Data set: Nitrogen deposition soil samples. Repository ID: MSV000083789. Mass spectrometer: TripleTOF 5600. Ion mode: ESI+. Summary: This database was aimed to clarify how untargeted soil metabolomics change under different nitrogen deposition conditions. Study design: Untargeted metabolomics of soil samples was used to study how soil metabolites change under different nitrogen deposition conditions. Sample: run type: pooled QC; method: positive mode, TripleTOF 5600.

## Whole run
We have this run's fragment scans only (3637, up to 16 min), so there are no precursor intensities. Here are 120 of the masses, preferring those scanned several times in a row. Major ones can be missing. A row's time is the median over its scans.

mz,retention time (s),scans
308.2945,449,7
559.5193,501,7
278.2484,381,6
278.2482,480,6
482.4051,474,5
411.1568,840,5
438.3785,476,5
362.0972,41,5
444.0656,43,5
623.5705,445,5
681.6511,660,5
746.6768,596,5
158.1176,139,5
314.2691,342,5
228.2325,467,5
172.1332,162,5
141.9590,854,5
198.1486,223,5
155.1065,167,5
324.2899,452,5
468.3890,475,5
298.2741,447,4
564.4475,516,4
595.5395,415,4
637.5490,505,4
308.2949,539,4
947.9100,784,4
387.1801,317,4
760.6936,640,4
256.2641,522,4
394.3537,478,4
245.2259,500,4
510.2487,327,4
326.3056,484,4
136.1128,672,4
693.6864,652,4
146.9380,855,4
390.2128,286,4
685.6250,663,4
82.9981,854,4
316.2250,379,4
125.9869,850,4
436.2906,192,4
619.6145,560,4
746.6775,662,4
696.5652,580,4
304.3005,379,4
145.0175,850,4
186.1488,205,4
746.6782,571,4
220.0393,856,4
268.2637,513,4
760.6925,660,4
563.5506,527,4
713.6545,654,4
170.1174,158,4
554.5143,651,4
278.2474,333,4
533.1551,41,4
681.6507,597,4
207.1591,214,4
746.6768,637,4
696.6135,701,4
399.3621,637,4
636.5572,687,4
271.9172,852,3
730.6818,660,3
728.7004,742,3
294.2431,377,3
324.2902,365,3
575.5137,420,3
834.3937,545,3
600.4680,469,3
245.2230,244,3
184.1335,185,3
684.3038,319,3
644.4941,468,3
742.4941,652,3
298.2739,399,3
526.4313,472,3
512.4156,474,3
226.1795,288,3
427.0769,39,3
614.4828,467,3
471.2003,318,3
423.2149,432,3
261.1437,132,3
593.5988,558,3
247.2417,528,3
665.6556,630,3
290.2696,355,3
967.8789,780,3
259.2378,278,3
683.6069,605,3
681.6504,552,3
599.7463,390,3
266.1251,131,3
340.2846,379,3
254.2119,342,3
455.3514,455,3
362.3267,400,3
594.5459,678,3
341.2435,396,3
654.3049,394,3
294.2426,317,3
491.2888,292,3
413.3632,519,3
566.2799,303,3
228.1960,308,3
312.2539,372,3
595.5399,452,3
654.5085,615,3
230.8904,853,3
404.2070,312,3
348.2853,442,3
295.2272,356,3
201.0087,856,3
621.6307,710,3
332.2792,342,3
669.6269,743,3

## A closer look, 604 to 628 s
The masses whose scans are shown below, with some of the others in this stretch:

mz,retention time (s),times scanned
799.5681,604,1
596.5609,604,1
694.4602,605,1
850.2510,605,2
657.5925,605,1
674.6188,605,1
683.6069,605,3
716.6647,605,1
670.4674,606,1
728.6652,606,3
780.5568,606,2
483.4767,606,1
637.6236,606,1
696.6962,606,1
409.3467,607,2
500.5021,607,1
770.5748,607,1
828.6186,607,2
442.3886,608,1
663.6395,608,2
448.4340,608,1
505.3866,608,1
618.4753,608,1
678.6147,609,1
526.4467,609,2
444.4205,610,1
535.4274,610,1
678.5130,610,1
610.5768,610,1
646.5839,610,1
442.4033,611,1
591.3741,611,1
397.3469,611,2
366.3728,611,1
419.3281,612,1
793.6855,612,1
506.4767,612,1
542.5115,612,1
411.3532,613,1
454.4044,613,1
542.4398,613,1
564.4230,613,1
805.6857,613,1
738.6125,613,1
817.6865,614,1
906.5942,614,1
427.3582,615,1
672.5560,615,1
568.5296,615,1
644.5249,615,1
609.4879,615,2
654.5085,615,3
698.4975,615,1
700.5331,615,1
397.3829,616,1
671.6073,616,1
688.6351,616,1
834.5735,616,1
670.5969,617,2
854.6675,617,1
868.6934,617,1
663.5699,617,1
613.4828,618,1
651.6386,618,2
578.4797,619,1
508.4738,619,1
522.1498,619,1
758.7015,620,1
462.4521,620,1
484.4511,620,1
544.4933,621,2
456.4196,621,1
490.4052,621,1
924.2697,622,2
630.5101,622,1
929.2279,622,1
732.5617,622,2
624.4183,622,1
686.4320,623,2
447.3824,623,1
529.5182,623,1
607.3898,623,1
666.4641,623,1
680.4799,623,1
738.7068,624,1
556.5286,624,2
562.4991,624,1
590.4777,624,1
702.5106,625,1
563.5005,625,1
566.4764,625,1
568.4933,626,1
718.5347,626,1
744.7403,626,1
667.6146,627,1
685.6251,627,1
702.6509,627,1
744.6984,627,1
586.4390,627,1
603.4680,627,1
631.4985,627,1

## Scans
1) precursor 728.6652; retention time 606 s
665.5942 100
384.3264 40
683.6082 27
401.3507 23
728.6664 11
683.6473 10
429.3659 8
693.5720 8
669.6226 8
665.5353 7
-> Neutral losses: C2H7N to 683.6082. Ranked ion formulas (unconfirmed): C46H86N3O3+, score 0.38. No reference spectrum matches.

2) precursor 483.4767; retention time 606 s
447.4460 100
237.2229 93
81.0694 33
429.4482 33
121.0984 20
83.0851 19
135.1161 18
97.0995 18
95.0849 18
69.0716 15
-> Ion C31H63O3+, likely [M+H]+ of C31H62O3; structure open. (p = 0.88). Likely class: Fatty Acyls.
Peaks: 429.4482 C31H57+; 237.2229 C16H29O+; 135.1161 C10H15+; 95.0849 C7H11+; 83.0851 C6H11+; 81.0694 C6H9+

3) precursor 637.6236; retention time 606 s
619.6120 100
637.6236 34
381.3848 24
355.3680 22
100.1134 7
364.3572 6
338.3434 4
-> Ion formula C40H81N2O3+; adduct and structure open. (p = 1.00). Likely class: Fatty Acyls.
Peaks: 637.6236 C40H81N2O3+ precursor; 619.6120 C40H79N2O2+; 381.3848 C24H49N2O+; 364.3572 C24H46NO+; 355.3680 C22H47N2O+; 100.1134 C6H14N+

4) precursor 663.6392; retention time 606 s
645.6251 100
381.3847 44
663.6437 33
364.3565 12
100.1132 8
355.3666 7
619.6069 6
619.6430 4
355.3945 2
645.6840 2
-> Ion formula probably C42H83N2O3+. (p = 0.76). Likely class: Fatty Acyls.
Peaks: 663.6437 C42H83N2O3+ precursor; 645.6251 C42H81N2O2+; 619.6069 C41H79O3+; 381.3847 C24H49N2O+; 364.3565 C24H46NO+; 355.3666 C22H47N2O+; 100.1132 C6H14N+

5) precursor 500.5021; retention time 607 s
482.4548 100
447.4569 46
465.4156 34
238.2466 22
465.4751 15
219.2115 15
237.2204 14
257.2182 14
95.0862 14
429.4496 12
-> Appears at about the same time as scan 2, and together they fit one molecule, C31H62O3, as [M+H]+ there and [M+NH4]+ here. The ion is then C31H66NO3+.

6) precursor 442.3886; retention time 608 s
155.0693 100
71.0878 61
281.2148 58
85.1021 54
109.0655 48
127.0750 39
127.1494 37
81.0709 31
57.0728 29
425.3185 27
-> Tentatively DINCH, CC(C)CCCCCCOC(=O)C1CCCCC1C(=O)OCCCCCCC(C)C (C26H48O4, [M+NH4]+). (p = 0.63). Likely class: Fatty Acyls.
Peaks: 155.0693 C8H11O3+; 127.1494 C9H19+; 127.0750 C7H11O2+; 109.0655 C7H9O+; 85.1021 C6H13+; 81.0709 C6H9+
Candidates for C26H48O4 [M+NH4]+, with the chance of each: DINCH, CC(C)CCCCCCOC(=O)C1CCCCC1C(=O)OCCCCCCC(C)C: 63%; bis(3,5,5-trimethylhexyl) cyclohexane-1,2-dicarboxylate, CC(CCOC(=O)C1CCCCC1C(=O)OCCC(C)CC(C)(C)C)CC(C)(C)C: 10%; dinonyl cyclohexane-1,2-dicarboxylate, CCCCCCCCCOC(=O)C1CCCCC1C(=O)OCCCCCCCCC: 5%; bis(2,6-dimethylheptyl) cyclohexane-1,2-dicarboxylate, CC(C)CCCC(C)COC(=O)C1CCCCC1C(=O)OCC(C)CCCC(C)C: 4%; bis(4-methyloctyl) (1R,2S)-cyclohexane-1,2-dicarboxylate, CCCCC(C)CCCOC(=O)C1CCCCC1C(=O)OCCCC(C)CCCC: 4%; other: 14%

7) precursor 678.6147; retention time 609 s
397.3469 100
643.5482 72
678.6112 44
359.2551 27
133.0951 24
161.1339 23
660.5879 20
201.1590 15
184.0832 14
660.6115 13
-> Low-mass fragments fit 161.1339 C12H17+. No formula scored well. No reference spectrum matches.

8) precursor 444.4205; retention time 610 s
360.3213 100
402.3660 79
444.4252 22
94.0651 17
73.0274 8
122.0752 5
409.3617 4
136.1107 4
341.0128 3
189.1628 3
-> Ion formula C30H54NO+; adduct and structure open. A better scan would help confirm this. Much of the strong signal is not assigned to this ion.

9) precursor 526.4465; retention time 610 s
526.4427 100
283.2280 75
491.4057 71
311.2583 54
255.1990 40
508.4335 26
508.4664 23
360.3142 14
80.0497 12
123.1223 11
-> Ion formula C31H60NO5+; adduct and structure open. (p = 1.00). Likely class: Glycerolipids.
Peaks: 526.4427 C31H60NO5+ precursor; 508.4335 C31H58NO4+; 311.2583 C19H35O3+; 283.2280 C17H31O3+; 255.1990 C18H25N+•

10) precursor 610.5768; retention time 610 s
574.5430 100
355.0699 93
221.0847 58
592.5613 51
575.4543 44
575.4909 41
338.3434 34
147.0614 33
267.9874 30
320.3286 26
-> Ion formula probably C38H76NO4+.

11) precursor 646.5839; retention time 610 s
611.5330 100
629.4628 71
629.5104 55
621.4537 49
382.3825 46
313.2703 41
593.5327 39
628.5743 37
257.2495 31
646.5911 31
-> Neutral losses: H2O to 628.5743. No formula scored well. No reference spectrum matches.

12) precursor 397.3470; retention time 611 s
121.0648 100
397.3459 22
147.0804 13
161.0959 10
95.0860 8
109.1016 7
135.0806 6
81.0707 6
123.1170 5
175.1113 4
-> Ion C28H45O+, likely [M+H]+ of C28H44O; structure open. (p = 0.75).
Peaks: 397.3459 C28H45O+ precursor; 161.0959 C11H13O+; 147.0804 C10H11O+; 135.0806 C9H11O+; 123.1170 C9H15+; 121.0648 C8H9O+; 109.1016 C8H13+; 95.0860 C7H11+; 81.0707 C6H9+
Candidates for C28H44O [M+H]+, with the chance of each: CC(C)C(C)CCC(C)C1CCC2C3CCC4=CC(=O)C=CC4(C)C3CCC12C (in silico): 10%; CCC(CCC(C)C1CCC2C1CCC1C2CCC2=CC(=O)C=CC21C)C(C)C: 6%; other: 84%

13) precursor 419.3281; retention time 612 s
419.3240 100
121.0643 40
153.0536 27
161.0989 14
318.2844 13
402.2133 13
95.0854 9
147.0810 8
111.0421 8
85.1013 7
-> Appears at about the same time as scan 12, and the two masses fit one molecule, C28H44O, as [M+H]+ there and [M+Na]+ here. From this scan alone: Low-mass fragments fit 95.0854 C7H11+, 85.1013 C6H13+. No formula scored well. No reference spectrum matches.

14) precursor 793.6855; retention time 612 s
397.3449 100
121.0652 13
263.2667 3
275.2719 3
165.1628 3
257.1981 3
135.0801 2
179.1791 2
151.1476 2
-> Elutes with scan 12, and together they fit one molecule, C28H44O, as [M+H]+ there and [2M+H]+ here. The ion is then C56H89O2+.
Peaks: 397.3449 C28H45O+; 121.0652 C8H9O+

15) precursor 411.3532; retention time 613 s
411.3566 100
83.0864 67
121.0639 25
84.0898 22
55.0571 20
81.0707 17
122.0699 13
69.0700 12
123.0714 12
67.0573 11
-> Tentatively CCC(C=CC(C)C1CCC2C3CCC4=CC(=O)C=CC4(C)C3CCC12C)C(C)C (C29H44O, [M+H]+). (p = 0.52) Likely class: Steroids and steroid derivatives. What was isolated is the M+2 isotope of that ion.

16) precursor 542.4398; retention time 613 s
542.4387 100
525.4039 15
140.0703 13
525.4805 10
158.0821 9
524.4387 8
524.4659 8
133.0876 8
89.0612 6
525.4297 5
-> No formula scored well. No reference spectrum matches.

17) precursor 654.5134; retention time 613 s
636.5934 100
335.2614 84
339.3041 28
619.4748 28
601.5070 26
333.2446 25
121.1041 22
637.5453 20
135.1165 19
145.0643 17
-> Ion formula probably C41H68NO5+. A better scan would help confirm this.

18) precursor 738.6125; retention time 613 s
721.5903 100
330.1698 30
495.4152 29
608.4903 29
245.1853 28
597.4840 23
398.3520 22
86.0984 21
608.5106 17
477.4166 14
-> Ion formula probably C41H80N5O6+. A better scan would help confirm this. (p = 0.73).
Peaks: 721.5903 C41H77N4O6+; 608.5106 C34H66N5O4+; 608.4903 C36H66NO6+; 245.1853 C12H25N2O3+
Candidates for C41H76N4O6 [M+NH4]+, with the chance of each: CC(C)CCCCCCCCCCCC1CC(=O)NC(CC(C)C)C(=O)NC(CC(C)C)C(=O)NC(CC(C)C)C(=O)NC(CC(C)C)C(=O)O1 (in silico): 5%; CCCCCCCCCCCCCCC1CC(=O)NC(CC(C)C)C(=O)NC(CC(C)C)C(=O)NC(CC(C)C)C(=O)NC(CC(C)C)C(=O)O1 (in silico): 5%; other: 90%

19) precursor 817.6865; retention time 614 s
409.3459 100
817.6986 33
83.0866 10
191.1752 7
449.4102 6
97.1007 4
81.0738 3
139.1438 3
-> Ion formula C58H89O2+; adduct and structure open. (p = 0.93). Likely class: Steroids and steroid derivatives.
Peaks: 409.3459 C29H45O+; 97.1007 C7H13+; 83.0866 C6H11+

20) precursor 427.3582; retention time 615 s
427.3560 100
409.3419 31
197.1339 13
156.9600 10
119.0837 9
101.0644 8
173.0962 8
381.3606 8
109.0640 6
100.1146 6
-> Ion formula probably C29H47O2+. Another ion of the same compound would help confirm this.

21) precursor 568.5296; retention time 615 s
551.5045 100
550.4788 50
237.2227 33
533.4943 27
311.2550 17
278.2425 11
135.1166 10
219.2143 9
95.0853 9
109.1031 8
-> Ion C35H70NO4+, likely [M+NH4]+ of C35H66O4; structure open. (p = 0.81).
Peaks: 551.5045 C35H67O4+; 533.4943 C35H65O3+; 237.2227 C16H29O+; 135.1166 C10H15+; 95.0853 C7H11+
Candidates for C35H66O4 [M+NH4]+, with the chance of each: 3-[(Z)-nonadec-10-enoyl]oxyhexadecanoic acid, CCCCCCCCC=CCCCCCCCCC(=O)OC(CCCCCCCCCCCCC)CC(=O)O: 9%; 3-[(Z)-icos-11-enoyl]oxypentadecanoic acid, CCCCCCCCC=CCCCCCCCCCC(=O)OC(CCCCCCCCCCCC)CC(=O)O: 6%; 3-[(Z)-octadec-9-enoyl]oxyheptadecanoic acid, CCCCCCCCC=CCCCCCCCC(=O)OC(CCCCCCCCCCCCCC)CC(=O)O: 5%; 3-[(Z)-docos-13-enoyl]oxytridecanoic acid, CCCCCCCCC=CCCCCCCCCCCCC(=O)OC(CCCCCCCCCC)CC(=O)O: 5%; 3-[(Z)-heptadec-10-enoyl]oxyoctadecanoic acid, CCCCCCC=CCCCCCCCCC(=O)OC(CCCCCCCCCCCCCCC)CC(=O)O: 5%; other: 70%

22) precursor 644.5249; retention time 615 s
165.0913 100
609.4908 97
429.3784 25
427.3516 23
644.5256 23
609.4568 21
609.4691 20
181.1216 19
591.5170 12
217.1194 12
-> Ion formula C40H70NO5+; adduct and structure open. (p = 0.95). Likely class: Prenol lipids.
Peaks: 644.5256 C40H70NO5+ precursor; 609.4908 C40H65O4+; 181.1216 C11H17O2+; 165.0913 C10H13O2+

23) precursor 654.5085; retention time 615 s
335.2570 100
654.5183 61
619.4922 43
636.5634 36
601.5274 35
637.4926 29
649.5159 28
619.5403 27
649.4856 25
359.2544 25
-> Ion formula probably C41H68NO5+.

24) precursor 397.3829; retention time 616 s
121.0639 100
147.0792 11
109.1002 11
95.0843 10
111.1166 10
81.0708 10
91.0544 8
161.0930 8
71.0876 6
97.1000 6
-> Low-mass fragments fit 111.1166 C8H15+, 91.0544 C7H7+, 81.0708 C6H9+. No formula scored well. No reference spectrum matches.

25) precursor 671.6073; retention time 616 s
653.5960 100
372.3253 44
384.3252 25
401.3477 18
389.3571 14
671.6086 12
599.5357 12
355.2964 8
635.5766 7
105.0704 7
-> Neutral losses: H2O to 653.5960. Low-mass fragments fit 105.0704 C8H9+. No formula scored well. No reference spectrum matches.

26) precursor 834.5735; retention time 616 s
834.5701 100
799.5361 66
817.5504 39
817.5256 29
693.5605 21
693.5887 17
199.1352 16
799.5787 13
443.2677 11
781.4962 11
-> Neutral losses: NH3 to 817.5504, H2O + NH3 to 799.5361. No formula scored well. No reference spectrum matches.

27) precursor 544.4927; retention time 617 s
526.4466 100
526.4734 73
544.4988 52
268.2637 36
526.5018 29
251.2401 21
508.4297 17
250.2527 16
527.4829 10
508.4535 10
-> Ion formula probably C32H66NO5+. A better scan would help confirm this. Much of the strong signal is not assigned to this ion.

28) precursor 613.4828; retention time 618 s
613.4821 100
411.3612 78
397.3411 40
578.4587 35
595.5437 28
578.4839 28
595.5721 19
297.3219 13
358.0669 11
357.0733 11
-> Ion formula probably C39H65O5+.

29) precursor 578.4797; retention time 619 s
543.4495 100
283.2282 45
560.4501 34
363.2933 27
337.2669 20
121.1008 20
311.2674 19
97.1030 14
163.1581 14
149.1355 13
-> Ion formula probably C35H64NO5+.

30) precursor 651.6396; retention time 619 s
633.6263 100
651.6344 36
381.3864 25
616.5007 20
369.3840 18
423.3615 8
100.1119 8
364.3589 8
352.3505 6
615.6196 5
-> Ion C41H83N2O3+, likely [M+H]+ of C41H82N2O3; structure open. (p = 0.93). Likely class: Fatty Acyls.
Peaks: 651.6344 C41H83N2O3+ precursor; 633.6263 C41H81N2O2+; 615.6196 C41H79N2O+; 381.3864 C24H49N2O+; 369.3840 C23H49N2O+; 364.3589 C24H46NO+; 100.1119 C6H14N+

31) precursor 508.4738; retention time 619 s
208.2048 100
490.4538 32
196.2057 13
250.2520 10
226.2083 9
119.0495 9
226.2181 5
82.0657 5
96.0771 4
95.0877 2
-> Tentatively the lipid Cer 32:2;O2 (C32H61NO3, [M+H]+). (p = 0.68).
Peaks: 250.2520 C17H32N+; 226.2181 C14H28NO+; 208.2048 C14H26N+; 196.2057 C13H26N+; 119.0495 C8H7O+; 82.0657 C5H8N+

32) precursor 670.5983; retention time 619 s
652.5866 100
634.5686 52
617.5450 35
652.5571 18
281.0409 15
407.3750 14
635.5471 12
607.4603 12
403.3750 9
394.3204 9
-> Ion formula C40H80NO6+; adduct and structure open.

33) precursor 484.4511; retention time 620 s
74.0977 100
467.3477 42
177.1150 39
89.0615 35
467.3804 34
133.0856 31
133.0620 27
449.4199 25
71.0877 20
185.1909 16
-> Low-mass fragments fit 74.0977 C4H12N+. No formula scored well. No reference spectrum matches.

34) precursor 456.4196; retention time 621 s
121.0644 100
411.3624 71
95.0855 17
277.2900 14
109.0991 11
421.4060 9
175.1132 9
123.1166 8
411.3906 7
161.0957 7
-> Ion formula C31H54NO+; adduct and structure open. (p = 0.97).
Peaks: 411.3624 C29H47O+; 277.2900 C20H37+; 175.1132 C12H15O+; 161.0957 C11H13O+; 123.1166 C9H15+; 121.0644 C8H9O+; 95.0855 C7H11+

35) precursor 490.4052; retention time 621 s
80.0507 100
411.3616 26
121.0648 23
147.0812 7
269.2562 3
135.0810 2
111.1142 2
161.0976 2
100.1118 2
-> Ion formula probably C34H52NO+. (p = 0.77).
Peaks: 411.3616 C29H47O+; 147.0812 C10H11O+; 121.0648 C8H9O+; 80.0507 C5H6N+

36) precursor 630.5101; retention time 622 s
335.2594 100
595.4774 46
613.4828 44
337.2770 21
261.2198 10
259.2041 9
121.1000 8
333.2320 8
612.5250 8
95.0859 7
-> Ion formula C39H68NO5+; adduct and structure open. (p = 1.00). Likely class: Glycerolipids.
Peaks: 613.4828 C39H65O5+; 595.4774 C39H63O4+; 337.2770 C24H35N+•; 335.2594 C21H35O3+; 261.2198 C18H29O+; 259.2041 C18H27O+; 95.0859 C7H11+

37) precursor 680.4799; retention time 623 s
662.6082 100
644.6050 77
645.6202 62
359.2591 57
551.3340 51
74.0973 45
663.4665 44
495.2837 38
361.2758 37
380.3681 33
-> Low-mass fragments fit 74.0973 C4H12N+. No formula scored well. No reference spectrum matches.

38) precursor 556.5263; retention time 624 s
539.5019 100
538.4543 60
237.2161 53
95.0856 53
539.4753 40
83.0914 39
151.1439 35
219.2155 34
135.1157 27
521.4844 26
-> Ion formula probably C34H70NO4+. A better scan would help confirm this.

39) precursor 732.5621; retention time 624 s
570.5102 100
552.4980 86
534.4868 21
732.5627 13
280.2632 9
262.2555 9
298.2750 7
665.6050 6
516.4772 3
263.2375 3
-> Tentatively the lipid HexCer 34:1;O4 (C40H77NO10, [M+H]+). (p = 0.53).
Peaks: 732.5627 C40H78NO10+ precursor; 570.5102 C34H68NO5+; 552.4980 C34H66NO4+; 534.4868 C34H64NO3+; 298.2750 C18H36NO2+; 280.2632 C18H34NO+

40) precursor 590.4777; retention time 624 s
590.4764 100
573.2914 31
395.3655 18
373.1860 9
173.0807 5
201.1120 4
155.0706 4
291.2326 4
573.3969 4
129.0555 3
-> Ion formula C34H65NNaO5+; adduct and structure open. Another ion of the same compound would help confirm this.

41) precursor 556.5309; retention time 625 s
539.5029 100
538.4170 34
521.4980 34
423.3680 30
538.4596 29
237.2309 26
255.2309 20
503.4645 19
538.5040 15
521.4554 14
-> Ion C34H70NO4+, likely [M+NH4]+ of C34H66O4; structure open.

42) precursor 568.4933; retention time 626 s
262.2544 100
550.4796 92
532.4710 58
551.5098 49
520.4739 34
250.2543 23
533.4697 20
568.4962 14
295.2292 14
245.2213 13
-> Tentatively the lipid Cer 34:2;O4 (C34H65NO5, [M+H]+). (p = 0.92).
Peaks: 568.4962 C34H66NO5+ precursor; 550.4796 C34H64NO4+; 532.4710 C34H62NO3+; 520.4739 C33H62NO3+; 262.2544 C18H32N+; 250.2543 C17H32N+

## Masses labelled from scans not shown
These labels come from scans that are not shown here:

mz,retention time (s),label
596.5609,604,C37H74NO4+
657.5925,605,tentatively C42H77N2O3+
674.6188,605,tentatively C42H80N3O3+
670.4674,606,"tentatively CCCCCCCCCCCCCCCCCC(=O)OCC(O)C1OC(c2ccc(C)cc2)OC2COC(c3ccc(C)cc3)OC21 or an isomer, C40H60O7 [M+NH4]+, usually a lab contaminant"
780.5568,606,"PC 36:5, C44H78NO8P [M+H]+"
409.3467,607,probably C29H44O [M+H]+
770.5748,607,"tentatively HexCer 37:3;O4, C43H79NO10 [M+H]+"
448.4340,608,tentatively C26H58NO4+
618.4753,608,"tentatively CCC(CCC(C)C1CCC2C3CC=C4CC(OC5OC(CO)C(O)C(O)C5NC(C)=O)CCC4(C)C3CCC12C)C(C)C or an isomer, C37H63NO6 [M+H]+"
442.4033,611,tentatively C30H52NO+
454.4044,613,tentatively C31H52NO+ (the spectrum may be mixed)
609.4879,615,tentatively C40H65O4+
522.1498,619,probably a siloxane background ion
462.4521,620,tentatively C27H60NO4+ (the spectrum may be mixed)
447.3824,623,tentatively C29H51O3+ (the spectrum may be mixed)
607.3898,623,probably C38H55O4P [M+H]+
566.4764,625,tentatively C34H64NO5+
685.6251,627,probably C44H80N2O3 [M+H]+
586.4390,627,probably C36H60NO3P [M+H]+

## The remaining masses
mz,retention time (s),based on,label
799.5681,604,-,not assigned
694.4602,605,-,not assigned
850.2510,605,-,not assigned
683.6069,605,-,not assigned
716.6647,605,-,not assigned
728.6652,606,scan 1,not assigned
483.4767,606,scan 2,probably C31H62O3 [M+H]+
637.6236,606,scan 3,C40H81N2O3+
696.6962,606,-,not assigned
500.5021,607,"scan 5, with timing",probably [M+NH4]+ of the molecule that gives 483.4767 (C31H62O3)
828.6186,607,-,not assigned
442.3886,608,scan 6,"tentatively DINCH, C26H48O4 [M+NH4]+, usually a lab contaminant"
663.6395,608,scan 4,tentatively C42H83N2O3+
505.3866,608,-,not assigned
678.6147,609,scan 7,not assigned
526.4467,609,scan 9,C31H60NO5+
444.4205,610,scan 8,probably C30H54NO+ (the spectrum may be mixed)
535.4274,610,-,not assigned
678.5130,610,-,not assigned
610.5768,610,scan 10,tentatively C38H76NO4+
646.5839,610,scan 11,not assigned
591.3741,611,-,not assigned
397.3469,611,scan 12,probably C28H44O [M+H]+
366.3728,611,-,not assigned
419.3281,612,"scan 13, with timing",probably [M+Na]+ of the molecule that gives 397.3469 (C28H44O)
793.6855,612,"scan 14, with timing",probably [2M+H]+ of the molecule that gives 397.3469 (C28H44O)
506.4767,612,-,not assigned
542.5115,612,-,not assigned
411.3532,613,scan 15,perhaps an isotope peak of C29H45O+
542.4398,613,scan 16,not assigned
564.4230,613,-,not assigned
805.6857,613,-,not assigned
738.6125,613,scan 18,tentatively C41H80N5O6+
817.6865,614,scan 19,C58H89O2+
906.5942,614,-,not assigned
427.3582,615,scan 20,tentatively C29H47O2+
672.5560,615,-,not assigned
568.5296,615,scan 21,probably C35H66O4 [M+NH4]+
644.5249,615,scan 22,C40H70NO5+
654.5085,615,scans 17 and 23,tentatively C41H68NO5+
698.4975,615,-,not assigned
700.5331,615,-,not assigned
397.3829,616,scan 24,not assigned
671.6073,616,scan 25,not assigned
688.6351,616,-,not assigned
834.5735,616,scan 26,not assigned
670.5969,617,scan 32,probably C40H80NO6+
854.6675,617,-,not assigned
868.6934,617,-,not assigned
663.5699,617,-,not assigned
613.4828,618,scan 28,tentatively C39H65O5+
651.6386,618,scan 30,probably C41H82N2O3 [M+H]+
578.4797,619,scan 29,tentatively C35H64NO5+
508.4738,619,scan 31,"tentatively Cer 32:2;O2, C32H61NO3 [M+H]+"
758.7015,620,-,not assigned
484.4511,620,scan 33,not assigned
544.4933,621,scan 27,tentatively C32H66NO5+ (the spectrum may be mixed)
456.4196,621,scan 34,C31H54NO+
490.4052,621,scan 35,tentatively C34H52NO+
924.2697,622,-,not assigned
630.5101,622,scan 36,C39H68NO5+
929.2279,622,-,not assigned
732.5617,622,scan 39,"tentatively HexCer 34:1;O4, C40H77NO10 [M+H]+"
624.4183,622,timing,probably [M+NH4]+ of the molecule that gives 607.3898 (C38H55O4P)
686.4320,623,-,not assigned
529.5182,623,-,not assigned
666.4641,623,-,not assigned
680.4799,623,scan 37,not assigned
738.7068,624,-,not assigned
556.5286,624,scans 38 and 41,probably C34H66O4 [M+NH4]+
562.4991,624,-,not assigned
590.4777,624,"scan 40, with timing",probably [M+Na]+ of the molecule that gives 568.4933 (tentatively Cer 34:2;O4)
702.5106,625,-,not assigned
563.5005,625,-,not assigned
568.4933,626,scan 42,"tentatively Cer 34:2;O4, C34H65NO5 [M+H]+"
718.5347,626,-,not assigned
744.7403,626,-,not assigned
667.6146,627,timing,probably [M+H-H2O]+ of the molecule that gives 685.6251 (C44H80N2O3)
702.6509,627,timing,probably [M+NH4]+ of the molecule that gives 685.6251 (C44H80N2O3)
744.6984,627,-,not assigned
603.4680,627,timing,probably [M+NH4]+ of the molecule that gives 586.4390 (C36H60NO3P)
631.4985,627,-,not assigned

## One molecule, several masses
- At 606 s, 2 masses probably come from one molecule, C31H62O3: 483.4767 [M+H]+ and 500.5021 [M+NH4]+.
- At 611 s, 3 masses probably come from one molecule, C28H44O: 397.3469 [M+H]+, 419.3281 [M+Na]+ and 793.6855 [2M+H]+.
- At 623 s, 2 masses probably come from one molecule, C38H55O4P: 607.3898 [M+H]+ and 624.4183 [M+NH4]+.
- At 626 s, 2 masses probably come from one molecule, tentatively Cer 34:2;O4 (C34H65NO5): 568.4933 [M+H]+ and 590.4777 [M+Na]+.
- At 627 s, 3 masses probably come from one molecule, C44H80N2O3: 685.6251 [M+H]+, 702.6509 [M+NH4]+ and 667.6146 [M+H-H2O]+.
- At 627 s, 2 masses probably come from one molecule, C36H60NO3P: 586.4390 [M+H]+ and 603.4680 [M+NH4]+.